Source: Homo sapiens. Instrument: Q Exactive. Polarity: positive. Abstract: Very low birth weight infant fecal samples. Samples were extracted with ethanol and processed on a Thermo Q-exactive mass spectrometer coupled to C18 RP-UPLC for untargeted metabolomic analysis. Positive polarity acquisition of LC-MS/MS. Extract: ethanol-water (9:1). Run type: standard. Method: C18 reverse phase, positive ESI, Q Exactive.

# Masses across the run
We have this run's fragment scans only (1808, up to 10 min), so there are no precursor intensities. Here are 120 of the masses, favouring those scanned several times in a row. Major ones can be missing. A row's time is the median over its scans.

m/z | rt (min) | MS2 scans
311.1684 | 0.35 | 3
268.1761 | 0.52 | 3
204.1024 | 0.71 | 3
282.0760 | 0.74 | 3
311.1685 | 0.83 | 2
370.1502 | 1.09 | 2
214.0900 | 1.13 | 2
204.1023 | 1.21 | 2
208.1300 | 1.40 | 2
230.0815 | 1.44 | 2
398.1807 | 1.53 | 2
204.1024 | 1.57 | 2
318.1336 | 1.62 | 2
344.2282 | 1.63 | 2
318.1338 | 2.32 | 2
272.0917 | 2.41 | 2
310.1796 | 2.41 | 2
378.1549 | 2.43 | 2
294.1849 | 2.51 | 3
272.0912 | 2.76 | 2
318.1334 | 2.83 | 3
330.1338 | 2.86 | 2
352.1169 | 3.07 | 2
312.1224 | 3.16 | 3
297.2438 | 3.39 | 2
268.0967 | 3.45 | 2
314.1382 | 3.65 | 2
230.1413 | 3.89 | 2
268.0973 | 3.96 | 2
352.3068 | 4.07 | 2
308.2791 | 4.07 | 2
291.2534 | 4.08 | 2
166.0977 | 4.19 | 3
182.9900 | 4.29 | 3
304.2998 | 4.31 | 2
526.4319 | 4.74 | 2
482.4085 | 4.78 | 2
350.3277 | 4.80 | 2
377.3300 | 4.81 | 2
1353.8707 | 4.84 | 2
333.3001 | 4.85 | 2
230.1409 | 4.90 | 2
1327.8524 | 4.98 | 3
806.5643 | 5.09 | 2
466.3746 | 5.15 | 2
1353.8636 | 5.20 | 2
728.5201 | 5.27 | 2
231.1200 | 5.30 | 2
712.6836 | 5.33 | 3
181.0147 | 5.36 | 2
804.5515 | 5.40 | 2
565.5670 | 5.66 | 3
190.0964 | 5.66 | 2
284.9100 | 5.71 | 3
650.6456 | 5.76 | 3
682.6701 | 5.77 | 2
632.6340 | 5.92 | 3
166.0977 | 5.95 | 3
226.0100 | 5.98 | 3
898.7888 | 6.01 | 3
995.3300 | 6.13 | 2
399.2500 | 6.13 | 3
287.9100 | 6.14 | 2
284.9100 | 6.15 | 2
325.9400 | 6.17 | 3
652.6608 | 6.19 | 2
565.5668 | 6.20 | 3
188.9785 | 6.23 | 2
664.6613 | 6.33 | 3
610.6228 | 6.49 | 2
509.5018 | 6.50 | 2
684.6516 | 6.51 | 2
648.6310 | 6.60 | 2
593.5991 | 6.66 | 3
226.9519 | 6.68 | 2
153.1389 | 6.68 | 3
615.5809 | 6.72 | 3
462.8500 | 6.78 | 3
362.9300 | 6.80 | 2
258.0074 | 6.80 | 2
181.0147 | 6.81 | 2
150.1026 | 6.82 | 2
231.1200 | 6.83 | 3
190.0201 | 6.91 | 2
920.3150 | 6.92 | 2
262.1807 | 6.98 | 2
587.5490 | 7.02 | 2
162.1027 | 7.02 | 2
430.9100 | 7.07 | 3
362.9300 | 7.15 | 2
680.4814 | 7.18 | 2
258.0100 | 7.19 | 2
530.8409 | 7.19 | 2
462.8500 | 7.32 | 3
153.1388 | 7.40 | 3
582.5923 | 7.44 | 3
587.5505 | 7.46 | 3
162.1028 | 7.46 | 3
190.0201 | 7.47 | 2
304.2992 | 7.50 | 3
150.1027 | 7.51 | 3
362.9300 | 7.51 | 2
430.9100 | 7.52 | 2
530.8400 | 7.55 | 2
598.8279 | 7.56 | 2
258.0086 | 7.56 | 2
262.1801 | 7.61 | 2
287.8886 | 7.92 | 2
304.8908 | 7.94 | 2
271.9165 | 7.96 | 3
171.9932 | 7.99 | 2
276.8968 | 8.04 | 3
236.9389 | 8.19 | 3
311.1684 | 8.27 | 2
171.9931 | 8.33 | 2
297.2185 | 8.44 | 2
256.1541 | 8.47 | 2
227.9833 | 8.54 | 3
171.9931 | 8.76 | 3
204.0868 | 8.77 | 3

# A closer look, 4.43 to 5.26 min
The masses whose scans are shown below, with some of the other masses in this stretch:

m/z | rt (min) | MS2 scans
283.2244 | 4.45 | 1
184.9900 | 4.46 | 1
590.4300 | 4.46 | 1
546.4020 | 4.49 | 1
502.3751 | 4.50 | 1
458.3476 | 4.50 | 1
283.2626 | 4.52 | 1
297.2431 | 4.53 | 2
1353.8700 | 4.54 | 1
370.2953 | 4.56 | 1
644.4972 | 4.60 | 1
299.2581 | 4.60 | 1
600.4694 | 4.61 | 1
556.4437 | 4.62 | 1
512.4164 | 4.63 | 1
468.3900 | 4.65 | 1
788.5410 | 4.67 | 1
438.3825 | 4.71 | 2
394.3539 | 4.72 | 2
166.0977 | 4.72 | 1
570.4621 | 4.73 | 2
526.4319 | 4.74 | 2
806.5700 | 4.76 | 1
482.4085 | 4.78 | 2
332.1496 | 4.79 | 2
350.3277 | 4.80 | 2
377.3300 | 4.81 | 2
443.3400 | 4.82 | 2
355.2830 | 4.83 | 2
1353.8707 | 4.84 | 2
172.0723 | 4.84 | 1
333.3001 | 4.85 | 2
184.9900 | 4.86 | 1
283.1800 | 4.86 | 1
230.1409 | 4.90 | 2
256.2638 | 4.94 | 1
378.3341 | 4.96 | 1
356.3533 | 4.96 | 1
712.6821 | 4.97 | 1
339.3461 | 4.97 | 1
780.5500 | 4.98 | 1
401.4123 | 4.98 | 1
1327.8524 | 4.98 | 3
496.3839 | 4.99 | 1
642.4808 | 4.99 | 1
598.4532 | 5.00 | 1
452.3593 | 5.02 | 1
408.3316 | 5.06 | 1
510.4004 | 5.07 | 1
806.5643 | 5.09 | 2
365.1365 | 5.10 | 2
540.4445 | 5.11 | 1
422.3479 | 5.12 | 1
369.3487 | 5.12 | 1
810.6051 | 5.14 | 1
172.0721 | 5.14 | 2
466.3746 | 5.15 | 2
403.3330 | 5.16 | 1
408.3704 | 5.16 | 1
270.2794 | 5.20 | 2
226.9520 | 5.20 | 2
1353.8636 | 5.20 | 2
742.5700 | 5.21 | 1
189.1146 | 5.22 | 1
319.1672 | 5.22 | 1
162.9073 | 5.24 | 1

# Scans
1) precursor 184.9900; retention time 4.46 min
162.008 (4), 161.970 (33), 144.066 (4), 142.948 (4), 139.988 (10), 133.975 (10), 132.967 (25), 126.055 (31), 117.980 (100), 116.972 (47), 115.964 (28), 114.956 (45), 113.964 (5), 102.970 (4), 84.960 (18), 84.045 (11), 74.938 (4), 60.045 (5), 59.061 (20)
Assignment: Likely inorganic or metal-containing ion.

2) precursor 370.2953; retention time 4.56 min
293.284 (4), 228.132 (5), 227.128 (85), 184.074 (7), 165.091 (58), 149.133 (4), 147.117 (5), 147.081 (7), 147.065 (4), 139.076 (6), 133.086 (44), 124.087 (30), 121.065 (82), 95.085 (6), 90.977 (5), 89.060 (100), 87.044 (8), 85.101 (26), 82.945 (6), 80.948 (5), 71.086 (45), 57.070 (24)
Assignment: Ion C21H40NO4+, likely [M+NH4]+ of C21H36O4; structure open. Likely class: Phenol ethers.
Peak assignments: 293.284 C20H37O+ (CH3NO3 lost) | 227.128 C12H19O4+ (C9H21N lost) | 165.091 C10H13O2+ | 149.133 C11H17+ | 147.117 C11H15+ | 147.081 C10H11O+ | 147.065 C6H11O4+ | 139.076 C8H11O2+ | 121.065 C8H9O+ | 95.085 C7H11+ | 87.044 C4H7O2+ | 85.101 C6H13+ | 71.086 C5H11+ | 57.070 C4H9+

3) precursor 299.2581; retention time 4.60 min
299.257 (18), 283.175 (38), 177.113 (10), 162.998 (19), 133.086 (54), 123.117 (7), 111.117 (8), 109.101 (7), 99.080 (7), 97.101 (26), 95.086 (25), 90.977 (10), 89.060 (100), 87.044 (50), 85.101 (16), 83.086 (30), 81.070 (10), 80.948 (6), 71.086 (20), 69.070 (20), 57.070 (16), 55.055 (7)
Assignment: Composition C18H35O3+; not identified further.
Peak assignments: 299.257 precursor | 123.117 C9H15+ (C9H20O3 lost) | 111.117 C8H15+ (C10H20O3 lost) | 109.101 C8H13+ (C10H22O3 lost) | 99.080 C6H11O+ | 97.101 C7H13+ | 95.086 C7H11+ | 87.044 C4H7O2+ | 85.101 C6H13+ | 83.086 C6H11+ | 81.070 C6H9+ | 71.086 C5H11+ | 69.070 C5H9+ | 57.070 C4H9+ | 55.055 C4H7+

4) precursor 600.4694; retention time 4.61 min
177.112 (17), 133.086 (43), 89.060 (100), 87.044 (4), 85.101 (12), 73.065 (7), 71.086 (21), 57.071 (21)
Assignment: Level 2: Polidocanol | C30H62O10 | [M+NH4]+ | C(CC)CCCCCCCCCOCCOCCOCCOCCOCCOCCOCCOCCOCCO The spectrum does not place double bonds or branches.
Peak assignments: 177.112 C8H17O4+ | 133.086 C6H13O3+ | 89.060 C4H9O2+ | 85.101 C6H13+ | 73.065 C4H9O+ | 71.086 C5H11+ | 57.071 C4H9+

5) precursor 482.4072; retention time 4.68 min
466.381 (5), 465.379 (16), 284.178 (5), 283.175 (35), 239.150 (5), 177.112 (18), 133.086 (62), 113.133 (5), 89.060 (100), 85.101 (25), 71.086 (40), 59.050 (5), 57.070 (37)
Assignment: Ion C25H56NO7+, likely [M+NH4]+ of C25H52O7; structure open. Likely class: Organooxygen compounds.
Peak assignments: 465.379 C25H53O7+ (NH3 lost) | 283.175 C12H27O7+ (C13H29N lost) | 239.150 C10H23O6+ | 113.133 C8H17+ | 85.101 C6H13+ | 71.086 C5H11+ | 59.050 C3H7O+ | 57.070 C4H9+

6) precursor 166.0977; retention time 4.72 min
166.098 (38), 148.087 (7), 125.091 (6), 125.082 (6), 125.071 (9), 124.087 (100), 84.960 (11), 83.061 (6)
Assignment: Composition C8H12N3O+; not identified further.
Peak assignments: 166.098 precursor | 148.087 C8H10N3+ (H2O lost) | 125.071 C6H9N2O+ (C2H3N lost) | 124.087 C6H10N3+ (C2H2O lost) | 83.061 C4H7N2+ (C4H5NO lost)

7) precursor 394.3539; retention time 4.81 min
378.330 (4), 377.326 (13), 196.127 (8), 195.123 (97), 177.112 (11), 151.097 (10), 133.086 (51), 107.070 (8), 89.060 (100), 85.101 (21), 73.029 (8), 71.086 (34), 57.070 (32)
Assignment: Ion C21H48NO5+, likely [M+NH4]+ of C21H44O5; structure open. Likely class: Organooxygen compounds.
Peak assignments: 377.326 C21H45O5+ (NH3 lost) | 195.123 C8H19O5+ (C13H29N lost) | 151.097 C6H15O4+ | 107.070 C4H11O3+ | 85.101 C6H13+ | 73.029 C3H5O2+ | 71.086 C5H11+ | 57.070 C4H9+

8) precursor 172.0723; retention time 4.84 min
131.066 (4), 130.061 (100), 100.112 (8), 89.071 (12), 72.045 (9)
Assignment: Ion C6H10N3O3+, likely [M+H]+ of C6H9N3O3; structure open.
Peak assignments: 130.061 C4H8N3O2+ (C2H2O lost) | 89.071 C3H9N2O+ (C3HNO2 lost) | 72.045 C3H6NO+ (C3H4N2O2 lost)
Possible structures for C6H9N3O3 [M+H]+ (probability): 1-[2-(nitromethylidene)imidazolidin-1-yl]ethanone, CC(=O)N1CCNC1=C[N+](=O)[O-] 11% | other 89%

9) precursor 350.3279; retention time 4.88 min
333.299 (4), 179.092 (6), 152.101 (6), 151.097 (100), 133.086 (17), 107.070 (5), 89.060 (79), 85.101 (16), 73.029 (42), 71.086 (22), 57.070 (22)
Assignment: [M+NH4]+ of C19H40O4; a weak lead is 2-[2-(2-tridecoxyethoxy)ethoxy]ethanol, CCCCCCCCCCCCCOCCOCCOCCO or something close to it. Likely class: Organooxygen compounds.
Peak assignments: 333.299 C19H41O4+ (NH3 lost) | 151.097 C6H15O4+ (C13H29N lost) | 107.070 C4H11O3+ | 85.101 C6H13+ | 73.029 C3H5O2+ | 71.086 C5H11+ | 57.070 C4H9+

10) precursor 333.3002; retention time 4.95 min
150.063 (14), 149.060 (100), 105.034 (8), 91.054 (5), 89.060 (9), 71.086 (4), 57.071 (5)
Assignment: Elutes with scan 9, and together they fit one molecule, C19H40O4, as [M+NH4]+ there and [M+H]+ here. That would make the ion C19H41O4+.

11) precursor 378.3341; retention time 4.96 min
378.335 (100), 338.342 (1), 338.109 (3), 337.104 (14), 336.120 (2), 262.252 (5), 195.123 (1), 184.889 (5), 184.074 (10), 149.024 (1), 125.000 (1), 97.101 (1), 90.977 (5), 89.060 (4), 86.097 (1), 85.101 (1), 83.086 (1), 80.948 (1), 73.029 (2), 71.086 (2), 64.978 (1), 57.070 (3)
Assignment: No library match. No formula scored well. Low-mass fragments fit 97.101 C7H13+, 89.060 C4H9O2+, 86.097 C5H12N+, 85.101 C6H13+, 83.086 C6H11+, 73.029 C3H5O2+, 71.086 C5H11+, 57.070 C4H9+. Possible markers: 89.060 (polyethylene glycol unit).

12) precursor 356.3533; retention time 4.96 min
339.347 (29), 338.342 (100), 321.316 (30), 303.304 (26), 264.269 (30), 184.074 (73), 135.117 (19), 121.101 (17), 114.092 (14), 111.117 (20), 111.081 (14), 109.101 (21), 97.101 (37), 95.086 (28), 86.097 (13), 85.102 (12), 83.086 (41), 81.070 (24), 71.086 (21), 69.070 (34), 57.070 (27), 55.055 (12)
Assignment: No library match. No formula scored well. Mass differences fit H2O to 338.342, H2O + NH3 to 321.316. Low-mass fragments fit 135.117 C10H15+, 121.101 C9H13+, 111.117 C8H15+, 109.101 C8H13+, 97.101 C7H13+, 95.086 C7H11+, 86.097 C5H12N+, 85.102 C6H13+, 83.086 C6H11+, 81.070 C6H9+, 71.086 C5H11+, 69.070 C5H9+, 57.070 C4H9+, 55.055 C4H7+.

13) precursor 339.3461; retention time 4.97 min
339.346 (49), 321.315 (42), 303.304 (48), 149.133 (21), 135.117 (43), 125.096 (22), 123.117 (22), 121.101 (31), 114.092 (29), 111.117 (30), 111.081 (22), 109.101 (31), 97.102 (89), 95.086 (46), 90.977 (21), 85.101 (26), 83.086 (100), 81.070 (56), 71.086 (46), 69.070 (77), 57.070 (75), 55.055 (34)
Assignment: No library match. No formula scored well. Low-mass fragments fit 135.117 C10H15+, 123.117 C9H15+, 121.101 C9H13+, 111.117 C8H15+, 109.101 C8H13+, 97.102 C7H13+, 95.086 C7H11+, 85.101 C6H13+, 83.086 C6H11+, 81.070 C6H9+, 71.086 C5H11+, 69.070 C5H9+, 57.070 C4H9+, 55.055 C4H7+.

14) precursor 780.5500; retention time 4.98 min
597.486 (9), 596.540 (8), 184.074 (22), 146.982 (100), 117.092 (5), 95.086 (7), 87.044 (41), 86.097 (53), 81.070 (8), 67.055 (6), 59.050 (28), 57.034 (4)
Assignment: Probably PC 34:2, C42H80NO8P, as [M+Na]+. This scan alone may not settle the call.
Peak assignments: 146.982 C2H5NaO4P+ | 117.092 C6H13O2+ | 95.086 C7H11+ | 87.044 C4H7O2+ | 86.097 C5H12N+ | 81.070 C6H9+ | 67.055 C5H7+ | 59.050 C3H7O+ | 57.034 C3H5O+

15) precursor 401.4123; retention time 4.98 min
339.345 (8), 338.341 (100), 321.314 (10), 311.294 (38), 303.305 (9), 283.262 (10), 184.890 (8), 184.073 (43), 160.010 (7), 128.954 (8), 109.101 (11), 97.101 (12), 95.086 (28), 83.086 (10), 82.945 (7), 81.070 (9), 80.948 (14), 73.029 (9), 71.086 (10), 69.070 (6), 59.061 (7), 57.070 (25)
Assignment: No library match. No formula scored well. Low-mass fragments fit 109.101 C8H13+, 97.101 C7H13+, 95.086 C7H11+, 83.086 C6H11+, 81.070 C6H9+, 73.029 C3H5O2+, 71.086 C5H11+, 69.070 C5H9+, 59.061 C2H7N2+, 57.070 C4H9+.

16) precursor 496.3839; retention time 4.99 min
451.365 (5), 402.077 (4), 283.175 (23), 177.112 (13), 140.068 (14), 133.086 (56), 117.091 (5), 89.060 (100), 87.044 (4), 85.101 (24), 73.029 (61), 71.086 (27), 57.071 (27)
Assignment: Ion C25H54NO8+, likely [M+NH4]+ of C25H50O8; structure open.
Peak assignments: 451.365 C24H51O7+ (CH3NO lost) | 283.175 C12H27O7+ | 177.112 C8H17O4+ | 133.086 C6H13O3+ | 117.091 C6H13O2+ | 89.060 C4H9O2+ | 87.044 C4H7O2+ | 85.101 C6H13+ | 73.029 C3H5O2+ | 71.086 C5H11+ | 57.071 C4H9+
Possible structures for C25H50O8 [M+NH4]+ (probability): CCCCCCCCCCCCOCCOCCOCCOCCOCCOCCOC=O (in silico) 18% | other 82%

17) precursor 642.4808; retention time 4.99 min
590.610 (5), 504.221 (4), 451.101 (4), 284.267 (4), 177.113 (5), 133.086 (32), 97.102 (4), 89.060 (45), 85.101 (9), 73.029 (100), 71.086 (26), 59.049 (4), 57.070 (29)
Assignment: Ion C32H68NO11+, likely [M+NH4]+ of C32H64O11; structure open.
Peak assignments: 177.113 C8H17O4+ | 133.086 C6H13O3+ | 97.102 C7H13+ | 89.060 C4H9O2+ | 85.101 C6H13+ | 73.029 C3H5O2+ | 71.086 C5H11+ | 59.049 C3H7O+ | 57.070 C4H9+
Possible structures for C32H64O11 [M+NH4]+ (probability): CCCCCCCCCCCCCOCCOCCOCCOCCOCCOCCOCCOCCOCCOC=O (in silico) 15% | CCCCCCCCCCCCCOCCOCCOCCOCCOCCOCCOCCOCCOCCC(=O)O 5% | other 80%

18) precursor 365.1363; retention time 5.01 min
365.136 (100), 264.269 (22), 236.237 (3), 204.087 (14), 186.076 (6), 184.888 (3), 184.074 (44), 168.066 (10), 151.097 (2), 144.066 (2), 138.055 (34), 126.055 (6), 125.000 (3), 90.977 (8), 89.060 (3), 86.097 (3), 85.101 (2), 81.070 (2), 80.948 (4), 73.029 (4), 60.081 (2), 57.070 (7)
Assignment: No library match. No formula scored well. Low-mass fragments fit 89.060 C4H9O2+, 86.097 C5H12N+, 85.101 C6H13+, 73.029 C3H5O2+, 60.081 C3H10N+, 57.070 C4H9+.

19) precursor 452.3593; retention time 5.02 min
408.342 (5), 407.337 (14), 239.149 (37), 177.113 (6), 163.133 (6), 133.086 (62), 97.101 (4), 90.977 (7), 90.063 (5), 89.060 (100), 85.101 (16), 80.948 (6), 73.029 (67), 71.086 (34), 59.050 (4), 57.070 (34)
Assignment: Ion C23H50NO7+, likely [M+NH4]+ of C23H46O7; structure open. Likely class: Carboxylic acids and derivatives.
Peak assignments: 407.337 C22H47O6+ (CH3NO lost) | 239.149 C10H23O6+ | 177.113 C8H17O4+ | 163.133 C8H19O3+ | 133.086 C6H13O3+ | 97.101 C7H13+ | 89.060 C4H9O2+ | 85.101 C6H13+ | 73.029 C3H5O2+ | 71.086 C5H11+ | 59.050 C3H7O+ | 57.070 C4H9+
Possible structures for C23H46O7 [M+NH4]+ (probability): CCCCCCCCCCCCOCCOCCOCCOCCOCCOC=O (in silico) 9% | C=CCCCCCCCCCOCCOCCOCCOCCOCCOCCO 7% | other 84%

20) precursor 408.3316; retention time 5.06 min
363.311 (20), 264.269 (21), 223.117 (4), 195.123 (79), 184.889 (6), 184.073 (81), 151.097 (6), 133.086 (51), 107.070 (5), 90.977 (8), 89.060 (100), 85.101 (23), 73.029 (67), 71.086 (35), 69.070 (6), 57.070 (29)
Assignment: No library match. No formula scored well. Mass differences fit CH3NO to 363.311. Low-mass fragments fit 107.070 C4H11O3+, 89.060 C4H9O2+, 85.101 C6H13+, 73.029 C3H5O2+, 71.086 C5H11+, 69.070 C5H9+, 57.070 C4H9+. Possible markers: 89.060 (polyethylene glycol unit).

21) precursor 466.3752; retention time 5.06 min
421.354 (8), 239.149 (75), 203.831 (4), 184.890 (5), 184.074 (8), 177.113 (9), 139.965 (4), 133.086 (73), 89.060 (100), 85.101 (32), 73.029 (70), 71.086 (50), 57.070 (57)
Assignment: Ion C24H52NO7+, likely [M+NH4]+ of C24H48O7; structure open. Likely class: Carboxylic acids and derivatives.
Peak assignments: 421.354 C23H49O6+ (CH3NO lost) | 239.149 C10H23O6+ | 85.101 C6H13+ | 73.029 C3H5O2+ | 71.086 C5H11+ | 57.070 C4H9+
Possible structures for C24H48O7 [M+NH4]+ (probability): CCCCCCCCCCCCCC(=O)OCCOCCOCCOCCOCCO 7% | CCCCCCCCCCCCCOCCOCCOCCOCCOCCOC=O (in silico) 7% | CCCCCCCCCCCCOCCOCCOCCOCCOCCOC(C)=O 4% | other 82%

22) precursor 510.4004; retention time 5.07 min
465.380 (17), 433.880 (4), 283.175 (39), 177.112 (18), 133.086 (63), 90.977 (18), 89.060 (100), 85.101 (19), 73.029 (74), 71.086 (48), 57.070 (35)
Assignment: Ion C26H56NO8+, likely [M+NH4]+ of C26H52O8; structure open. Likely class: Carboxylic acids and derivatives.
Peak assignments: 465.380 C25H53O7+ (CH3NO lost) | 283.175 C12H27O7+ | 177.112 C8H17O4+ | 133.086 C6H13O3+ | 89.060 C4H9O2+ | 85.101 C6H13+ | 73.029 C3H5O2+ | 71.086 C5H11+ | 57.070 C4H9+
Possible structures for C26H52O8 [M+NH4]+ (probability): CCCCCCCCCCCCCOCCOCCOCCOCCOCCOCCOC=O (in silico) 5% | CCCCCCCCCCCCCC(=O)OCCOCCOCCOCCOCCOCCO 5% | other 90%

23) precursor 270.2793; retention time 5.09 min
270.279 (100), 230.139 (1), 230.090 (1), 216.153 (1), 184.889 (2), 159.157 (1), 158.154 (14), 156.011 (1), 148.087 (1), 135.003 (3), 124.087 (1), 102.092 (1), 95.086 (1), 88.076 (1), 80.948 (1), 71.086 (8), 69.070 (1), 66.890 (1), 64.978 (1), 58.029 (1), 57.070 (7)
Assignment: Ion C17H36NO+, likely [M+H]+ of C17H35NO; structure open.
Peak assignments: 270.279 precursor | 158.154 C9H20NO+ (C8H16 lost) | 102.092 C5H12NO+ (C12H24 lost) | 95.086 C7H11+ | 88.076 C4H10NO+ (C13H26 lost) | 71.086 C5H11+ (C12H25NO lost) | 69.070 C5H9+ | 58.029 C2H4NO+ | 57.070 C4H9+
Possible structures for C17H35NO [M+H]+ (probability): N,N-bis(2-ethylhexyl)formamide, CCCCC(CC)CN(C=O)CC(CC)CCCC 24% | N-octylnonanamide, CCCCCCCCNC(=O)CCCCCCCC 6% | N,N-dioctylformamide, CCCCCCCCN(C=O)CCCCCCCC 4% | other 66%

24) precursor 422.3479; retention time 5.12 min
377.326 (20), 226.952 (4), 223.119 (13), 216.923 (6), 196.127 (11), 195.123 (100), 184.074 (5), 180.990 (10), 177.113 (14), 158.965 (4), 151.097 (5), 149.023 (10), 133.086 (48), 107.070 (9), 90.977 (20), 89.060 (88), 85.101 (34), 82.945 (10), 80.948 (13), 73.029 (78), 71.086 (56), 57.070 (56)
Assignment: Ion C22H48NO6+, likely [M+NH4]+ of C22H44O6; structure open. Likely class: Carboxylic acids and derivatives.
Peak assignments: 377.326 C21H45O5+ (CH3NO lost) | 223.119 C9H19O6+ (C13H29N lost) | 195.123 C8H19O5+ | 151.097 C6H15O4+ | 107.070 C4H11O3+ | 85.101 C6H13+ | 73.029 C3H5O2+ | 71.086 C5H11+ | 57.070 C4H9+

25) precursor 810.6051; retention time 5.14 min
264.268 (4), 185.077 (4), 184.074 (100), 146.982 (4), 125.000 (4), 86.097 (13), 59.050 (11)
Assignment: Ion C46H85NO8P+, likely [M+H]+ of C46H84NO8P; structure open. Likely class: Glycerophospholipids.
Peak assignments: 264.268 C18H34N+ | 184.074 C5H15NO4P+ | 125.000 C2H6O4P+ | 86.097 C5H12N+ | 59.050 C3H7O+

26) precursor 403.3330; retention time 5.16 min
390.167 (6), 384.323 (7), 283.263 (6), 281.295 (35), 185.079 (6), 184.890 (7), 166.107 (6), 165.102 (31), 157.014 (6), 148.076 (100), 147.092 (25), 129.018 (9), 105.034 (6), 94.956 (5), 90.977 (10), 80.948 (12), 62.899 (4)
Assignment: Ion C25H43N2O2+, likely [M+H]+ of C25H42N2O2; structure open.
Peak assignments: 283.263 C18H35O2+ (C7H8N2 lost) | 281.295 C18H37N2+ (C7H6O2 lost) | 165.102 C9H13N2O+ | 148.076 C9H10NO+ | 147.092 C9H11N2+ | 105.034 C7H5O+

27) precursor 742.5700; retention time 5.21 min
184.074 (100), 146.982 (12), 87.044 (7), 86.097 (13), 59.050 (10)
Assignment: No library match. No formula scored well. Low-mass fragments fit 87.044 C4H7O2+, 86.097 C5H12N+, 59.050 C3H7O+.

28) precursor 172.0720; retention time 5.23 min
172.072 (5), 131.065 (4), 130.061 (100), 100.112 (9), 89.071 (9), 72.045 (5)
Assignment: Ion C6H10N3O3+, likely [M+H]+ of C6H9N3O3; structure open.
Peak assignments: 172.072 precursor | 130.061 C4H8N3O2+ (C2H2O lost) | 89.071 C3H9N2O+ (C3HNO2 lost) | 72.045 C3H6NO+ (C3H4N2O2 lost)
Possible structures for C6H9N3O3 [M+H]+ (probability): 1-[2-(nitromethylidene)imidazolidin-1-yl]ethanone, CC(=O)N1CCNC1=C[N+](=O)[O-] 11% | other 89%

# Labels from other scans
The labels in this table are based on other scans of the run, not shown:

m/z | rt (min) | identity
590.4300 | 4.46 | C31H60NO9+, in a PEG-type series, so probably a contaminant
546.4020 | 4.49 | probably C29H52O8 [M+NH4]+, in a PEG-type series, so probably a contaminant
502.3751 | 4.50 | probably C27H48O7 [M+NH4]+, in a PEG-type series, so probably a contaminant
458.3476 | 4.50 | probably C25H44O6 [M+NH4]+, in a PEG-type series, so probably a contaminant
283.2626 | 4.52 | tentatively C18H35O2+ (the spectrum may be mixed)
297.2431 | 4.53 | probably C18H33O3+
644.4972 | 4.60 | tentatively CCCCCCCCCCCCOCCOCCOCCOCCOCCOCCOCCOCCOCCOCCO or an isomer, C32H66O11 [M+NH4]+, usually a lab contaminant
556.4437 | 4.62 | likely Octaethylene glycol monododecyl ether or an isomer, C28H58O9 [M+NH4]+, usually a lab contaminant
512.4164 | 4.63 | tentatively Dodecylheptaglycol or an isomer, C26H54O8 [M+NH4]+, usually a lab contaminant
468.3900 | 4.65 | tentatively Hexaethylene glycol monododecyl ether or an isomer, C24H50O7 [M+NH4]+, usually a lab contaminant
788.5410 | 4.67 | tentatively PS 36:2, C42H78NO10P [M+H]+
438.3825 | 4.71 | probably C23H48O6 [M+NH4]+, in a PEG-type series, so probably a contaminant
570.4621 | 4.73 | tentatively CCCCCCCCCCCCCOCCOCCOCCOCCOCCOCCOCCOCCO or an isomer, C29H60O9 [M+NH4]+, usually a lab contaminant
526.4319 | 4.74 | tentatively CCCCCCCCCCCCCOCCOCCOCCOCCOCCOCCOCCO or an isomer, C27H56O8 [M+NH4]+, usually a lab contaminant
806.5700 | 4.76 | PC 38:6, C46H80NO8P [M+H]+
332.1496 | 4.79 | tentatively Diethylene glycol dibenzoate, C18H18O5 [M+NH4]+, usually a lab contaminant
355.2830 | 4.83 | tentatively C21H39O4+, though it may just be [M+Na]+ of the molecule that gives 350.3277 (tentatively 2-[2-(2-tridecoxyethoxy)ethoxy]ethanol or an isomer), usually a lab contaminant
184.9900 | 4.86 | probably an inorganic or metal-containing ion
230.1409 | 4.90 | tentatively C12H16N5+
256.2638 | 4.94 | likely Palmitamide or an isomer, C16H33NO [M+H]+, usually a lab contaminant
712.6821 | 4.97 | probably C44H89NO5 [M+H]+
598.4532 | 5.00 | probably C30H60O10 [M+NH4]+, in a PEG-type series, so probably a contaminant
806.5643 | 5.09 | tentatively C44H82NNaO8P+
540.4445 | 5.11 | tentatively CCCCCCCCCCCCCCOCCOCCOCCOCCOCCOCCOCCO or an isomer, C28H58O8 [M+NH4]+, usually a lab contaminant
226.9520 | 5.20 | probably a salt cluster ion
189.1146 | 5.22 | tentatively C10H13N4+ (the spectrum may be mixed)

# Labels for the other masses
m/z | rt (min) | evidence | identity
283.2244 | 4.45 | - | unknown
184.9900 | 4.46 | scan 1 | probably an inorganic or metal-containing ion
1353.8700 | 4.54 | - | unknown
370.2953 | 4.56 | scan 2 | probably C21H36O4 [M+NH4]+, in a PEG-type series, so probably a contaminant
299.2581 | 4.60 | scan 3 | C18H35O3+
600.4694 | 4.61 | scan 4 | putatively Polidocanol or an isomer, C30H62O10 [M+NH4]+, usually a lab contaminant
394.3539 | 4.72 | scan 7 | probably C21H44O5 [M+NH4]+, in a PEG-type series, so probably a contaminant
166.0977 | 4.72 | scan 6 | C8H12N3O+
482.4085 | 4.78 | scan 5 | probably C25H52O7 [M+NH4]+, in a PEG-type series, so probably a contaminant
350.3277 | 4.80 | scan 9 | tentatively 2-[2-(2-tridecoxyethoxy)ethoxy]ethanol or an isomer, C19H40O4 [M+NH4]+, usually a lab contaminant
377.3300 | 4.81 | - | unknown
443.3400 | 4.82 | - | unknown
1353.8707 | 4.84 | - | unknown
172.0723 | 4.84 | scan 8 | probably C6H9N3O3 [M+H]+
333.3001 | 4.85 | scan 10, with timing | probably [M+H]+ of the molecule that gives 350.3277 (tentatively 2-[2-(2-tridecoxyethoxy)ethoxy]ethanol or an isomer), usually a lab contaminant
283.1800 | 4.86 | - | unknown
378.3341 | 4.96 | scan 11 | unknown
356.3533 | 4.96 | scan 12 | unknown
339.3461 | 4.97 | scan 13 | unknown
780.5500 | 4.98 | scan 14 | likely PC 34:2, C42H80NO8P [M+Na]+
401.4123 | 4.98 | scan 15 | unknown
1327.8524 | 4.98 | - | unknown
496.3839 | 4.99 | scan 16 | probably C25H50O8 [M+NH4]+
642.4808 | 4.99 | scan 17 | probably C32H64O11 [M+NH4]+, in a PEG-type series, so probably a contaminant
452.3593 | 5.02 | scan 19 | probably C23H46O7 [M+NH4]+
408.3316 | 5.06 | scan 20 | unknown
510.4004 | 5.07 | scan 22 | probably C26H52O8 [M+NH4]+, in a PEG-type series, so probably a contaminant
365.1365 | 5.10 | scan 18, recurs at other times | unknown (perhaps background, or a peak's tail)
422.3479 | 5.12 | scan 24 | probably C22H44O6 [M+NH4]+, in a PEG-type series, so probably a contaminant
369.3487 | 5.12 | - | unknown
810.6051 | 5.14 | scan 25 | probably C46H84NO8P [M+H]+
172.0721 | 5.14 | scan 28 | probably C6H9N3O3 [M+H]+
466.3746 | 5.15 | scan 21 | probably C24H48O7 [M+NH4]+, in a PEG-type series, so probably a contaminant
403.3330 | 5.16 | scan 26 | probably C25H42N2O2 [M+H]+
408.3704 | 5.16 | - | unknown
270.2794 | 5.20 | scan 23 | probably C17H35NO [M+H]+
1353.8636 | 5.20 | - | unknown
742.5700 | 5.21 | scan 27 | unknown
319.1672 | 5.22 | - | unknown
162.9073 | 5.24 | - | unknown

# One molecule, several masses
- At 4.80 min, 2 masses probably come from one molecule, tentatively 2-[2-(2-tridecoxyethoxy)ethoxy]ethanol or an isomer (C19H40O4), usually a lab contaminant: 350.3277 [M+NH4]+ and 333.3001 [M+H]+.